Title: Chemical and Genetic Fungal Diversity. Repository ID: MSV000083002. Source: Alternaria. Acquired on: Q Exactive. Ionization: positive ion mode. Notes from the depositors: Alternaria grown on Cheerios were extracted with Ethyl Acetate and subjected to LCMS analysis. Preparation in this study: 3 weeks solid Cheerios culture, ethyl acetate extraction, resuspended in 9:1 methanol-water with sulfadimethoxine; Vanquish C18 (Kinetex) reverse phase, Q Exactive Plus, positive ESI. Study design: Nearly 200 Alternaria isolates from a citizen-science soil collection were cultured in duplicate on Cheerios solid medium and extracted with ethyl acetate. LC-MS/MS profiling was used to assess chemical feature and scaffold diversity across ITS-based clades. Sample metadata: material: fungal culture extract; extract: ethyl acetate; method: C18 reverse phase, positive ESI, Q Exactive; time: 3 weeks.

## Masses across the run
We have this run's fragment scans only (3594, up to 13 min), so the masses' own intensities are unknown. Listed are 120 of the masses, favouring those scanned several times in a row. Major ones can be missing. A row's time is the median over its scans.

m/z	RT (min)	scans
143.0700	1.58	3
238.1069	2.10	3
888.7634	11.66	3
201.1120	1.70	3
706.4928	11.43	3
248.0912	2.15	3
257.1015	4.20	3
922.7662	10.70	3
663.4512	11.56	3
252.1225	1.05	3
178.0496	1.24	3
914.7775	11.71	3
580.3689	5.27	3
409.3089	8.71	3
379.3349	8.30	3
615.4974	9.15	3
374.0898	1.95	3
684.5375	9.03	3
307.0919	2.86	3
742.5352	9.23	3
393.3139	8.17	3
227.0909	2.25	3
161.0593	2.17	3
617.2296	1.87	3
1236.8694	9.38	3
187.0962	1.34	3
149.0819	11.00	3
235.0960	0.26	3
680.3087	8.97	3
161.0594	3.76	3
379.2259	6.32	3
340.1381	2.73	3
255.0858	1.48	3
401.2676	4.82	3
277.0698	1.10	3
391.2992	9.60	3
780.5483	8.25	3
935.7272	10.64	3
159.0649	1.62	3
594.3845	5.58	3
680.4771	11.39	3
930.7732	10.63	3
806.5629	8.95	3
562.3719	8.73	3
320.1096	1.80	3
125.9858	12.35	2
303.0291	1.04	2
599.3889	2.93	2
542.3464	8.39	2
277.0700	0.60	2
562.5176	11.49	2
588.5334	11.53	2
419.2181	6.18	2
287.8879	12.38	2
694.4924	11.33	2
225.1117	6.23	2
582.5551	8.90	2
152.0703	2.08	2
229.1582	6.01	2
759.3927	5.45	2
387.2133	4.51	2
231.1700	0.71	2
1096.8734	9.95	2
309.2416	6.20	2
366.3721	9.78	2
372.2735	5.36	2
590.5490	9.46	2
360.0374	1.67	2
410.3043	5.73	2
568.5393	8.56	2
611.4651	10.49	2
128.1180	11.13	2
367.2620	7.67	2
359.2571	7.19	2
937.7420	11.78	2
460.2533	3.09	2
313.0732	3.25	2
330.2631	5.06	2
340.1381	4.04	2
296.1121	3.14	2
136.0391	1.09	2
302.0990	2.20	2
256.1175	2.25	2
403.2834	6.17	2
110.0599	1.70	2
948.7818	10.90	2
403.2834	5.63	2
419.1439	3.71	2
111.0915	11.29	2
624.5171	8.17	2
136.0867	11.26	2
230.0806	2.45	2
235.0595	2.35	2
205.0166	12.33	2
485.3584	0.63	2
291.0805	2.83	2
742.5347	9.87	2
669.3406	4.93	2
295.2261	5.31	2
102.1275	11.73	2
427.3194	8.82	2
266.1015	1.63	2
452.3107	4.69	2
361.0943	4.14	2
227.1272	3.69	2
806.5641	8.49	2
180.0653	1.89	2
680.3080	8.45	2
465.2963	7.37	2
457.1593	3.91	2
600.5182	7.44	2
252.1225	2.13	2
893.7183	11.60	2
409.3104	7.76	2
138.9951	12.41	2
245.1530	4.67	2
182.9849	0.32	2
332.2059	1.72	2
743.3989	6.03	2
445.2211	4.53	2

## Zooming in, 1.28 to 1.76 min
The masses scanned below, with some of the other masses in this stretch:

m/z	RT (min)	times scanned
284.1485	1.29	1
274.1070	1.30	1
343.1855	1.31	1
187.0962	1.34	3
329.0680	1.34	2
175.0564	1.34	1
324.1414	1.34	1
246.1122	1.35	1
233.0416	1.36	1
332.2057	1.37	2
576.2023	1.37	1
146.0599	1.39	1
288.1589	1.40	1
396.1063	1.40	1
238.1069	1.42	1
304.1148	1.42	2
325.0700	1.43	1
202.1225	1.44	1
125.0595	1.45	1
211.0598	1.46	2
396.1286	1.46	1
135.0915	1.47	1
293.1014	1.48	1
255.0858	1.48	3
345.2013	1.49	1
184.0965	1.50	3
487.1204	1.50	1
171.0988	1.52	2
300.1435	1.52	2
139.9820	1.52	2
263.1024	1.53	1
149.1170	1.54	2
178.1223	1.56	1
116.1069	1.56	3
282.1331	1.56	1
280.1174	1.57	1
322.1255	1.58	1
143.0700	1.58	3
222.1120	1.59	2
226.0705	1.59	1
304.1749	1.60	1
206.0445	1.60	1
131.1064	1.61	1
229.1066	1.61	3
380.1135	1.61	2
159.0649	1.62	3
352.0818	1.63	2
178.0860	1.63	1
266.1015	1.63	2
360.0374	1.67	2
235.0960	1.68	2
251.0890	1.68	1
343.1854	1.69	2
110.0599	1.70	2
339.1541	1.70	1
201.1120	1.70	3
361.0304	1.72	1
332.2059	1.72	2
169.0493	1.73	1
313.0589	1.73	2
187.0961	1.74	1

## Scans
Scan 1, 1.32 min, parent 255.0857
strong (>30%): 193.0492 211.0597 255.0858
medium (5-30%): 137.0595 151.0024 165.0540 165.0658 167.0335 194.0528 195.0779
C12H15O6+; most likely C12H14O6 as [M+H]+. No structure assigned. (p = 0.82).
Fragment ions:
- 255.0858 C12H15O6+ (precursor)
- 211.0597 C10H11O5+
- 193.0492 C10H9O4+
- 167.0335 C8H7O4+
- 165.0540 C9H9O3+
- 137.0595 C8H9O2+

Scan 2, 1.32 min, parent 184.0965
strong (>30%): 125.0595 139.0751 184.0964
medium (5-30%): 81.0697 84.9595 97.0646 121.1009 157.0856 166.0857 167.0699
C9H14NO3+; most likely C9H13NO3 as [M+H]+. No structure assigned. (p = 0.92).
Fragment ions:
- 184.0964 C9H14NO3+ (precursor)
- 167.0699 C9H11O3+
- 166.0857 C9H12NO2+
- 157.0856 C8H13O3+
- 139.0751 C8H11O2+
- 125.0595 C7H9O2+
- 97.0646 C6H9O+
- 81.0697 C6H9+
Chance of each structure for C9H13NO3 [M+H]+:
- 3-Aipta, CC(=O)C1=C(O)C(C(C)C)NC1=O: 0.20
- none of these: 0.80

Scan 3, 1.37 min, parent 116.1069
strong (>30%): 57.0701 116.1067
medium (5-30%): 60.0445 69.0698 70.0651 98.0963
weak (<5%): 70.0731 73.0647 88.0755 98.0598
Composition C6H14NO+; not identified further. (p = 1.00).
Fragment ions:
- 116.1067 C6H14NO+ (precursor)
- 98.0963 C6H12N+
- 88.0755 C4H10NO+
- 73.0647 C4H9O+
- 70.0651 C4H8N+
- 69.0698 C5H9+
- 60.0445 C2H6NO+
- 57.0701 C4H9+

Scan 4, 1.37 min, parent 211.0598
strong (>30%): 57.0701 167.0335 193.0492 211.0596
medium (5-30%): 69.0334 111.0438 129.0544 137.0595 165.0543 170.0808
Composition C10H11O5+; not identified further. (p = 1.00).
Fragment ions:
- 211.0596 C10H11O5+ (precursor)
- 193.0492 C10H9O4+
- 167.0335 C8H7O4+
- 165.0543 C9H9O3+
- 137.0595 C8H9O2+
- 129.0544 C6H9O3+
- 111.0438 C6H7O2+
- 69.0334 C4H5O+

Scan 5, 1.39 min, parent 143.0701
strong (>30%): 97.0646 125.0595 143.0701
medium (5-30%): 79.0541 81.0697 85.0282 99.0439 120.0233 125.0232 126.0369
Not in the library, but it fragments like Phloroglucinol (Oc1cc(O)cc(O)c1) offset by +16.0313 = +CH4. 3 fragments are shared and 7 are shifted. Formula C7H10O3, [M+H]+. Treat the relationship as a lead only.
Fragment ions:
- 143.0701 C7H11O3+ (precursor)
- 125.0595 C7H9O2+
- 99.0439 C5H7O2+
- 97.0646 C6H9O+
- 85.0282 C4H5O2+

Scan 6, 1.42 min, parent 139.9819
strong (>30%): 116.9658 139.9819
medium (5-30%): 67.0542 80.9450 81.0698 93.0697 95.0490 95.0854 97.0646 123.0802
Unknown.

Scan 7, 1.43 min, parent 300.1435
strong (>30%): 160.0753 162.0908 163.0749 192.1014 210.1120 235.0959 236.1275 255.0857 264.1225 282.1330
C14H22NO6+; most likely C14H21NO6 as [M+H]+. No structure assigned. (p = 0.94).
Fragment ions:
- 282.1330 C14H20NO5+
- 264.1225 C14H18NO4+
- 255.0857 C12H15O6+
- 236.1275 C13H18NO3+
- 235.0959 C13H15O4+
- 210.1120 C11H16NO3+
- 192.1014 C11H14NO2+
- 163.0749 C10H11O2+
- 162.0908 C10H12NO+
- 160.0753 C10H10NO+

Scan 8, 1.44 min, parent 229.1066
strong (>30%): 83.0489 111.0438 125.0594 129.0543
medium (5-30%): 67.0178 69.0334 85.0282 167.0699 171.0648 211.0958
Composition C11H17O5+; not identified further. (p = 0.97).
Fragment ions:
- 211.0958 C11H15O4+
- 171.0648 C8H11O4+
- 167.0699 C9H11O3+
- 129.0543 C6H9O3+
- 125.0594 C7H9O2+
- 111.0438 C6H7O2+
- 85.0282 C4H5O2+
- 83.0489 C5H7O+
- 69.0334 C4H5O+
- 67.0178 C4H3O+

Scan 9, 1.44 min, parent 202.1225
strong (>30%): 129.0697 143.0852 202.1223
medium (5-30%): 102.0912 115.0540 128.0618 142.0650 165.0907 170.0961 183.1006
Best ion formula, uncertain: C13H16NO+. (p = 0.78).
Fragment ions:
- 202.1223 C13H16NO+ (precursor)
- 170.0961 C12H12N+
- 143.0852 C11H11+
- 142.0650 C10H8N+
- 129.0697 C10H9+
- 128.0618 C10H8+•
- 115.0540 C9H7+
- 102.0912 C5H12NO+

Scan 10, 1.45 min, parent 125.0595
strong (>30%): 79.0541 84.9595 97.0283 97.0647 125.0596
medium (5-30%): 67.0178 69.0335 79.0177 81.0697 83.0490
C7H9O2+; most likely C7H8O2 as [M+H]+. No structure assigned. (p = 0.77).
Fragment ions:
- 125.0596 C7H9O2+ (precursor)
- 97.0647 C6H9O+
- 97.0283 C5H5O2+
- 83.0490 C5H7O+
- 81.0697 C6H9+
- 79.0541 C6H7+
- 79.0177 C5H3O+
- 69.0335 C4H5O+
- 67.0178 C4H3O+
Chance of each structure for C7H8O2 [M+H]+:
- Methylhydroquinone, Cc1cc(O)ccc1O: 0.05
- Gastrodigenin, OCc1ccc(O)cc1: 0.04
- 3-hydroxybenzyl alcohol, OCc1cccc(O)c1: 0.04
- none of these: 0.87

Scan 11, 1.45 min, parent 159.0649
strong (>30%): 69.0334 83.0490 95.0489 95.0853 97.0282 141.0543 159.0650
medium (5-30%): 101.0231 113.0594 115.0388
Composition C7H11O4+; not identified further. (p = 1.00).
Fragment ions:
- 159.0650 C7H11O4+ (precursor)
- 141.0543 C7H9O3+
- 115.0388 C5H7O3+
- 113.0594 C6H9O2+
- 101.0231 C4H5O3+
- 97.0282 C5H5O2+
- 95.0489 C6H7O+
- 83.0490 C5H7O+
- 69.0334 C4H5O+

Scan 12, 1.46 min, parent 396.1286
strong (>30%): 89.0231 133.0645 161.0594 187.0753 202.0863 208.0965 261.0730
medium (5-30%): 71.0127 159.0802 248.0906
Small ions: 89.0231 C3H5O3+, 71.0127 C3H3O2+.

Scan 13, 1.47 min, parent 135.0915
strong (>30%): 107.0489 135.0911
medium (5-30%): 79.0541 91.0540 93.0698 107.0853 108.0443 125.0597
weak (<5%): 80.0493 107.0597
Composition C8H11N2+; not identified further.

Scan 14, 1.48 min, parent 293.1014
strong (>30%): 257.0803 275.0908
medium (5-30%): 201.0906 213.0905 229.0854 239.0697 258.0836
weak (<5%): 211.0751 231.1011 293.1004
C15H16O6, seen as [M+H]+. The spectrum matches Altenuene, COc1cc(O)c2c(c1)C1=CC(O)C(O)CC1(C)OC2=O (MSI level 2). Stereochemistry is not determined.
Fragment ions:
- 293.1004 C15H17O6+ (precursor)
- 275.0908 C15H15O5+
- 257.0803 C15H13O4+
- 239.0697 C15H11O3+
- 231.1011 C14H15O3+
- 229.0854 C14H13O3+
- 213.0905 C14H13O2+
- 211.0751 C14H11O2+
- 201.0906 C13H13O2+

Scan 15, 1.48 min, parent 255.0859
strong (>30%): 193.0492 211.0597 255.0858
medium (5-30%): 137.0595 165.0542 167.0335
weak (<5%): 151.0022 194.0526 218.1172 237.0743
Composition C12H15O6+; not identified further. (p = 1.00).
Fragment ions:
- 255.0858 C12H15O6+ (precursor)
- 237.0743 C12H13O5+
- 211.0597 C10H11O5+
- 193.0492 C10H9O4+
- 167.0335 C8H7O4+
- 165.0542 C9H9O3+
- 137.0595 C8H9O2+

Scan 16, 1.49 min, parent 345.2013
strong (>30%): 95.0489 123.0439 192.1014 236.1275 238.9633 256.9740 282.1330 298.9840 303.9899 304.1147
Small ions: 123.0439 C7H7O2+, 95.0489 C6H7O+.

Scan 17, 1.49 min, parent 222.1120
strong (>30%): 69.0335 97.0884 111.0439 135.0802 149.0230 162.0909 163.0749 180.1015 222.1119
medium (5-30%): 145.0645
Composition C12H16NO3+; not identified further. (p = 0.98).
Fragment ions:
- 222.1119 C12H16NO3+ (precursor)
- 180.1015 C10H14NO2+
- 163.0749 C10H11O2+
- 162.0909 C10H12NO+
- 149.0230 C8H5O3+
- 145.0645 C10H9O+
- 135.0802 C9H11O+
- 111.0439 C6H7O2+
- 69.0335 C4H5O+

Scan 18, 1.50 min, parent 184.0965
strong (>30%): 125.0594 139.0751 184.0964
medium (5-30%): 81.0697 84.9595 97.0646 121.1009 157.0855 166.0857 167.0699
C9H14NO3+; most likely C9H13NO3 as [M+H]+. No structure assigned. (p = 0.92).
Fragment ions:
- 184.0964 C9H14NO3+ (precursor)
- 167.0699 C9H11O3+
- 166.0857 C9H12NO2+
- 157.0855 C8H13O3+
- 139.0751 C8H11O2+
- 125.0594 C7H9O2+
- 97.0646 C6H9O+
- 81.0697 C6H9+
Chance of each structure for C9H13NO3 [M+H]+:
- 3-Aipta, CC(=O)C1=C(O)C(C(C)C)NC1=O: 0.20
- none of these: 0.80

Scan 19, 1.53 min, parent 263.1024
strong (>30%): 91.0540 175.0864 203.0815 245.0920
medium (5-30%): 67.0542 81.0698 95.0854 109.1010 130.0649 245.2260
C13H15N2O4+; most likely C13H14N2O4 as [M+H]+. No structure assigned. (p = 0.97). Likely class: Carboxylic acids and derivatives.
Fragment ions:
- 245.0920 C13H13N2O3+
- 203.0815 C11H11N2O2+
- 175.0864 C10H11N2O+
- 130.0649 C9H8N+
- 95.0854 C7H11+
- 91.0540 C7H7+
- 81.0698 C6H9+
- 67.0542 C5H7+
Chance of each structure for C13H14N2O4 [M+H]+:
- O=C(O)CC1NC(=O)C(Cc2ccccc2)NC1=O: 0.46
- none of these: 0.54

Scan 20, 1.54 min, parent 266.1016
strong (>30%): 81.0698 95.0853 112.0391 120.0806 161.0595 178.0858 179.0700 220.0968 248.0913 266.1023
Composition C13H16NO5+; not identified further. (p = 0.99).
Fragment ions:
- 266.1023 C13H16NO5+ (precursor)
- 248.0913 C13H14NO4+
- 220.0968 C12H14NO3+
- 179.0700 C10H11O3+
- 178.0858 C10H12NO2+
- 161.0595 C10H9O2+
- 120.0806 C8H10N+
- 112.0391 C5H6NO2+
- 95.0853 C7H11+
- 81.0698 C6H9+

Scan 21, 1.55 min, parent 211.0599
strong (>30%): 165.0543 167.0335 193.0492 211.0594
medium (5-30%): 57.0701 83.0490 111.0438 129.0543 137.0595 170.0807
Composition C10H11O5+; not identified further. (p = 1.00).
Fragment ions:
- 211.0594 C10H11O5+ (precursor)
- 193.0492 C10H9O4+
- 167.0335 C8H7O4+
- 165.0543 C9H9O3+
- 137.0595 C8H9O2+
- 129.0543 C6H9O3+
- 111.0438 C6H7O2+
- 83.0490 C5H7O+

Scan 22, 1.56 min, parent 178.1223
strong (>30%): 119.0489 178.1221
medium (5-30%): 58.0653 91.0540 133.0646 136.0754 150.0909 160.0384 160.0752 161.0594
Composition C11H16NO+; not identified further. (p = 0.96).
Fragment ions:
- 178.1221 C11H16NO+ (precursor)
- 150.0909 C9H12NO+
- 136.0754 C8H10NO+
- 133.0646 C9H9O+
- 119.0489 C8H7O+
- 91.0540 C7H7+
- 58.0653 C3H8N+
Chance of each structure for C11H16NO [M]+:
- (2-formylphenyl)methyl-trimethylazanium, C[N+](C)(C)Cc1ccccc1C=O: 0.25
- trimethyl(phenacyl)azanium, C[N+](C)(C)CC(=O)c1ccccc1: 0.04
- (3-formylphenyl)methyl-trimethylazanium, C[N+](C)(C)Cc1cccc(C=O)c1: 0.03
- none of these: 0.68

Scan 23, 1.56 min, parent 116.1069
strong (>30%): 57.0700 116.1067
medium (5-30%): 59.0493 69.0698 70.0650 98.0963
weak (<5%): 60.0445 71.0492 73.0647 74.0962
Composition C6H14NO+; not identified further. (p = 1.00).
Fragment ions:
- 116.1067 C6H14NO+ (precursor)
- 98.0963 C6H12N+
- 74.0962 C4H12N+
- 73.0647 C4H9O+
- 71.0492 C4H7O+
- 70.0650 C4H8N+
- 69.0698 C5H9+
- 60.0445 C2H6NO+
- 59.0493 C3H7O+
- 57.0700 C4H9+

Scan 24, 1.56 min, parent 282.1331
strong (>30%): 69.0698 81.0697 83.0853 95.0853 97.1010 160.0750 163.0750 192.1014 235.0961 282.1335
Composition C14H20NO5+; not identified further. (p = 0.92).
Fragment ions:
- 282.1335 C14H20NO5+ (precursor)
- 235.0961 C13H15O4+
- 192.1014 C11H14NO2+
- 163.0750 C10H11O2+
- 160.0750 C10H10NO+
- 97.1010 C7H13+
- 95.0853 C7H11+
- 83.0853 C6H11+
- 81.0697 C6H9+
- 69.0698 C5H9+

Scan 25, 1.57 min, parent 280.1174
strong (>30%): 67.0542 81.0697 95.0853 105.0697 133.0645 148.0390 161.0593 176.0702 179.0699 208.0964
Composition C14H18NO5+; not identified further. (p = 0.98).
Fragment ions:
- 208.0964 C11H14NO3+
- 179.0699 C10H11O3+
- 176.0702 C10H10NO2+
- 161.0593 C10H9O2+
- 148.0390 C8H6NO2+
- 133.0645 C9H9O+
- 105.0697 C8H9+
- 95.0853 C7H11+
- 81.0697 C6H9+
- 67.0542 C5H7+

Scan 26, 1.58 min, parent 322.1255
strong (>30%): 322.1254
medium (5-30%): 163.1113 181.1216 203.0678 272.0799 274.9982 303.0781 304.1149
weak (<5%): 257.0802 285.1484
Composition C14H21NNaO6+; not identified further. Another ion of the same compound would help confirm this.

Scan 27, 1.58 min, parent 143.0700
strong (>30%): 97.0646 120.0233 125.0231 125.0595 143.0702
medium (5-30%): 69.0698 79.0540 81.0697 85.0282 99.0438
Composition C7H11O3+; not identified further. (p = 0.99).
Fragment ions:
- 143.0702 C7H11O3+ (precursor)
- 125.0595 C7H9O2+
- 99.0438 C5H7O2+
- 97.0646 C6H9O+
- 85.0282 C4H5O2+
- 81.0697 C6H9+
- 79.0540 C6H7+
- 69.0698 C5H9+

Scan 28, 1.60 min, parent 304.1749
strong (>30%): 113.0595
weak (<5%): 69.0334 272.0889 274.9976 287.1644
C14H26NO6+; most likely C14H22O6 as [M+NH4]+. No structure assigned. (p = 0.90). Likely class: Carboxylic acids and derivatives.
Fragment ions:
- 113.0595 C6H9O2+
Chance of each structure for C14H22O6 [M+NH4]+:
- C=C(C)C(=O)OCCOCCOCCOC(=O)C(=C)C: 0.61
- none of these: 0.39

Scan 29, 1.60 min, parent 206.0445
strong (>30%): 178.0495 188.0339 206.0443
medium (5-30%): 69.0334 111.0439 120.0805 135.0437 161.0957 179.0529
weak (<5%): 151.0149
C10H8NO4+; most likely C10H7NO4 as [M+H]+. No structure assigned. (p = 0.85).
Fragment ions:
- 206.0443 C10H8NO4+ (precursor)
- 188.0339 C10H6NO3+
- 178.0495 C9H8NO3+
- 135.0437 C8H7O2+
- 69.0334 C4H5O+
Chance of each structure for C10H7NO4 [M+H]+:
- xanthurenic acid, O=C(O)c1cc(O)c2cccc(O)c2n1: 0.10
- none of these: 0.90

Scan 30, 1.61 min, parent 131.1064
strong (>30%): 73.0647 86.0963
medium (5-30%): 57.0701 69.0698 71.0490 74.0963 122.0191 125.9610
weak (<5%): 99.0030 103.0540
Small ions: 86.0963 C5H12N+, 74.0963 C4H12N+, 73.0647 C4H9O+, 71.0490 C4H7O+, 69.0698 C5H9+, 57.0701 C4H9+.

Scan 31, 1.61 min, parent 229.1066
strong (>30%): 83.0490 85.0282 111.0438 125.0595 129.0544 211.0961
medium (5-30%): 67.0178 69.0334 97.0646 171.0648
Composition C11H17O5+; not identified further. (p = 0.97).
Fragment ions:
- 211.0961 C11H15O4+
- 171.0648 C8H11O4+
- 129.0544 C6H9O3+
- 125.0595 C7H9O2+
- 111.0438 C6H7O2+
- 97.0646 C6H9O+
- 85.0282 C4H5O2+
- 83.0490 C5H7O+
- 69.0334 C4H5O+
- 67.0178 C4H3O+

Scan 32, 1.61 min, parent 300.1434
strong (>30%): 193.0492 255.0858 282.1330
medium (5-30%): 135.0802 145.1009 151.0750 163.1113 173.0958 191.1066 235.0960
Composition C14H22NO6+; not identified further. (p = 0.95).
Fragment ions:
- 282.1330 C14H20NO5+
- 255.0858 C12H15O6+
- 235.0960 C13H15O4+
- 191.1066 C12H15O2+
- 173.0958 C12H13O+
- 163.1113 C11H15O+
- 151.0750 C9H11O2+
- 145.1009 C11H13+
- 135.0802 C9H11O+

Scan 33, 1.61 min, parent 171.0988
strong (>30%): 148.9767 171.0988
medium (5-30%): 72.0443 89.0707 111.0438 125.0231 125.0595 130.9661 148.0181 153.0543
Small ions: 125.0595 C7H9O2+, 111.0438 C6H7O2+.

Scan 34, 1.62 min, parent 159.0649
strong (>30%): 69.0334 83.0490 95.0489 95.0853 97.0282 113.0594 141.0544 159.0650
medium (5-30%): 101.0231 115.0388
Composition C7H11O4+; not identified further. (p = 1.00).
Fragment ions:
- 159.0650 C7H11O4+ (precursor)
- 141.0544 C7H9O3+
- 115.0388 C5H7O3+
- 113.0594 C6H9O2+
- 101.0231 C4H5O3+
- 97.0282 C5H5O2+
- 95.0489 C6H7O+
- 83.0490 C5H7O+
- 69.0334 C4H5O+

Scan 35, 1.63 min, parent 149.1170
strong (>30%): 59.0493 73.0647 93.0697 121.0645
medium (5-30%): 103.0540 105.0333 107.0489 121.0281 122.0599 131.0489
C7H17O3+; most likely C7H16O3 as [M+H]+. No structure assigned.

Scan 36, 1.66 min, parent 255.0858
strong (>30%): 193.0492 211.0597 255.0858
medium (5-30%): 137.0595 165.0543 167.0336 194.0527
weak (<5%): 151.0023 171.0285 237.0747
Composition C12H15O6+; not identified further. (p = 1.00).
Fragment ions:
- 255.0858 C12H15O6+ (precursor)
- 237.0747 C12H13O5+
- 211.0597 C10H11O5+
- 193.0492 C10H9O4+
- 167.0336 C8H7O4+
- 165.0543 C9H9O3+
- 137.0595 C8H9O2+

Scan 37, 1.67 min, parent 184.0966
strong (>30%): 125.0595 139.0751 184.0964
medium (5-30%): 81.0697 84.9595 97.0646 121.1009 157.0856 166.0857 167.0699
C9H14NO3+; most likely C9H13NO3 as [M+H]+. No structure assigned. (p = 0.93).
Fragment ions:
- 184.0964 C9H14NO3+ (precursor)
- 167.0699 C9H11O3+
- 166.0857 C9H12NO2+
- 157.0856 C8H13O3+
- 139.0751 C8H11O2+
- 125.0595 C7H9O2+
- 97.0646 C6H9O+
- 81.0697 C6H9+
Chance of each structure for C9H13NO3 [M+H]+:
- 3-Aipta, CC(=O)C1=C(O)C(C(C)C)NC1=O: 0.20
- none of these: 0.80

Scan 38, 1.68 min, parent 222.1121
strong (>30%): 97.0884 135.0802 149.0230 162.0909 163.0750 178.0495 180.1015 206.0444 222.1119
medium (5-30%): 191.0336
Composition C12H16NO3+; not identified further. (p = 0.98).
Fragment ions:
- 222.1119 C12H16NO3+ (precursor)
- 180.1015 C10H14NO2+
- 178.0495 C9H8NO3+
- 163.0750 C10H11O2+
- 162.0909 C10H12NO+
- 149.0230 C8H5O3+
- 135.0802 C9H11O+

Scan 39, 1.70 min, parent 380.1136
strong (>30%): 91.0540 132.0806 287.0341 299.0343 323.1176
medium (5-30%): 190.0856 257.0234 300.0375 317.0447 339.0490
Small ions: 132.0806 C9H10N+, 91.0540 C7H7+.

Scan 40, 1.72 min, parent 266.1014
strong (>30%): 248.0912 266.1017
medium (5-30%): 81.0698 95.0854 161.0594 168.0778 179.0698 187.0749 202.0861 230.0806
C13H16NO5+; most likely C13H15NO5 as [M+H]+. No structure assigned. (p = 0.88).
Fragment ions:
- 266.1017 C13H16NO5+ (precursor)
- 248.0912 C13H14NO4+
- 230.0806 C13H12NO3+
- 202.0861 C12H12NO2+
- 187.0749 C12H11O2+
- 179.0698 C10H11O3+
- 168.0778 C9H12O3+•
- 161.0594 C10H9O2+
- 95.0854 C7H11+
- 81.0698 C6H9+
Chance of each structure for C13H15NO5 [M+H]+:
- CC12C=CC3(O1)C(C(=O)N1CCCOC13)C2C(=O)O: 0.05
- Pyranterrone F, CCCC=Cc1oc2c(c(=O)c1O)C(=O)NC2CO: 0.05
- none of these: 0.90

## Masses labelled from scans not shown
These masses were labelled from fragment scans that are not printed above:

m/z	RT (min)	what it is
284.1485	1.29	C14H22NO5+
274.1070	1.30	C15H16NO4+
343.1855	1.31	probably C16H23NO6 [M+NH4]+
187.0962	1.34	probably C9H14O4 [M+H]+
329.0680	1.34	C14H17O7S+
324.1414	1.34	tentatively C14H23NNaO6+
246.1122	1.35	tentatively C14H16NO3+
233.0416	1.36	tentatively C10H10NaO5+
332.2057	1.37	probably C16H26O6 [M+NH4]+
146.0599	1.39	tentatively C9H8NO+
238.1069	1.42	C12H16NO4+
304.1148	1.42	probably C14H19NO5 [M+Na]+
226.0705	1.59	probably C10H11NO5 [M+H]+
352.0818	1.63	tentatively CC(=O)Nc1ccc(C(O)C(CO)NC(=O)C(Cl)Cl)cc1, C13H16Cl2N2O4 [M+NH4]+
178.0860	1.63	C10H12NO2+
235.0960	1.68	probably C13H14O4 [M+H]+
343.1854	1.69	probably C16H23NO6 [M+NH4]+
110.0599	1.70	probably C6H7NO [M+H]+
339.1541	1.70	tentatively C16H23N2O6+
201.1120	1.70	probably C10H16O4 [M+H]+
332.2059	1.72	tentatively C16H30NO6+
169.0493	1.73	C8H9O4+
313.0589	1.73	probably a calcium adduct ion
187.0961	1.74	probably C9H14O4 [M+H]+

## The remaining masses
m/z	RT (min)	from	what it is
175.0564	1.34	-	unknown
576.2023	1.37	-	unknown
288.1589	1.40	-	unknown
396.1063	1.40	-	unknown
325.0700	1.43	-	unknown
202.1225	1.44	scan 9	tentatively C13H16NO+
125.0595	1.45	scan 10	probably C7H8O2 [M+H]+
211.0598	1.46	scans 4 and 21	C10H11O5+
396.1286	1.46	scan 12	unknown
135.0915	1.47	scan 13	probably C8H11N2+
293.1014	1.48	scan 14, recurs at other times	putatively Altenuene, C15H16O6 [M+H]+ (perhaps background, or a peak's tail)
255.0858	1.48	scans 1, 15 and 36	probably C12H14O6 [M+H]+
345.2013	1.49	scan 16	unknown
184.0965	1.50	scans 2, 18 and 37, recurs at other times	probably C9H13NO3 [M+H]+ (perhaps background, or a peak's tail)
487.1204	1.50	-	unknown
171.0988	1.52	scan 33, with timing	probably [M+Na]+ of the molecule that gives 149.1170 (C7H16O3)
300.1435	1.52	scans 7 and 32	probably C14H21NO6 [M+H]+
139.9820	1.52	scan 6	unknown
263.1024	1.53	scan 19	probably C13H14N2O4 [M+H]+
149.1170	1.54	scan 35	probably C7H16O3 [M+H]+
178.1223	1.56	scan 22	C11H16NO+
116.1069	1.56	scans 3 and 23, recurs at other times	C6H14NO+ (perhaps background, or a peak's tail)
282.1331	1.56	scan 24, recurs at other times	C14H20NO5+ (perhaps background, or a peak's tail)
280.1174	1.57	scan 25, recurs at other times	C14H18NO5+ (perhaps background, or a peak's tail)
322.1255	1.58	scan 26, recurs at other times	probably C14H21NNaO6+ (perhaps background, or a peak's tail)
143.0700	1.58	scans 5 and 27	probably C7H10O3 [M+H]+
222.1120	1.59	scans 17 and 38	C12H16NO3+
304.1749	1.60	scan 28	probably C14H22O6 [M+NH4]+
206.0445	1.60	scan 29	probably C10H7NO4 [M+H]+
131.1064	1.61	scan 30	unknown
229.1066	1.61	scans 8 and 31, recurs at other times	C11H17O5+ (perhaps background, or a peak's tail)
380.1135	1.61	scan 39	unknown
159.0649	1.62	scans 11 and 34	C7H11O4+
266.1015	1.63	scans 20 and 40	probably C13H15NO5 [M+H]+
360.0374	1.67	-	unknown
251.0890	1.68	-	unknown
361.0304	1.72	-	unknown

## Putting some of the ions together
- At 1.54 min, 2 masses probably come from one molecule, C7H16O3: 149.1170 [M+H]+ and 171.0988 [M+Na]+.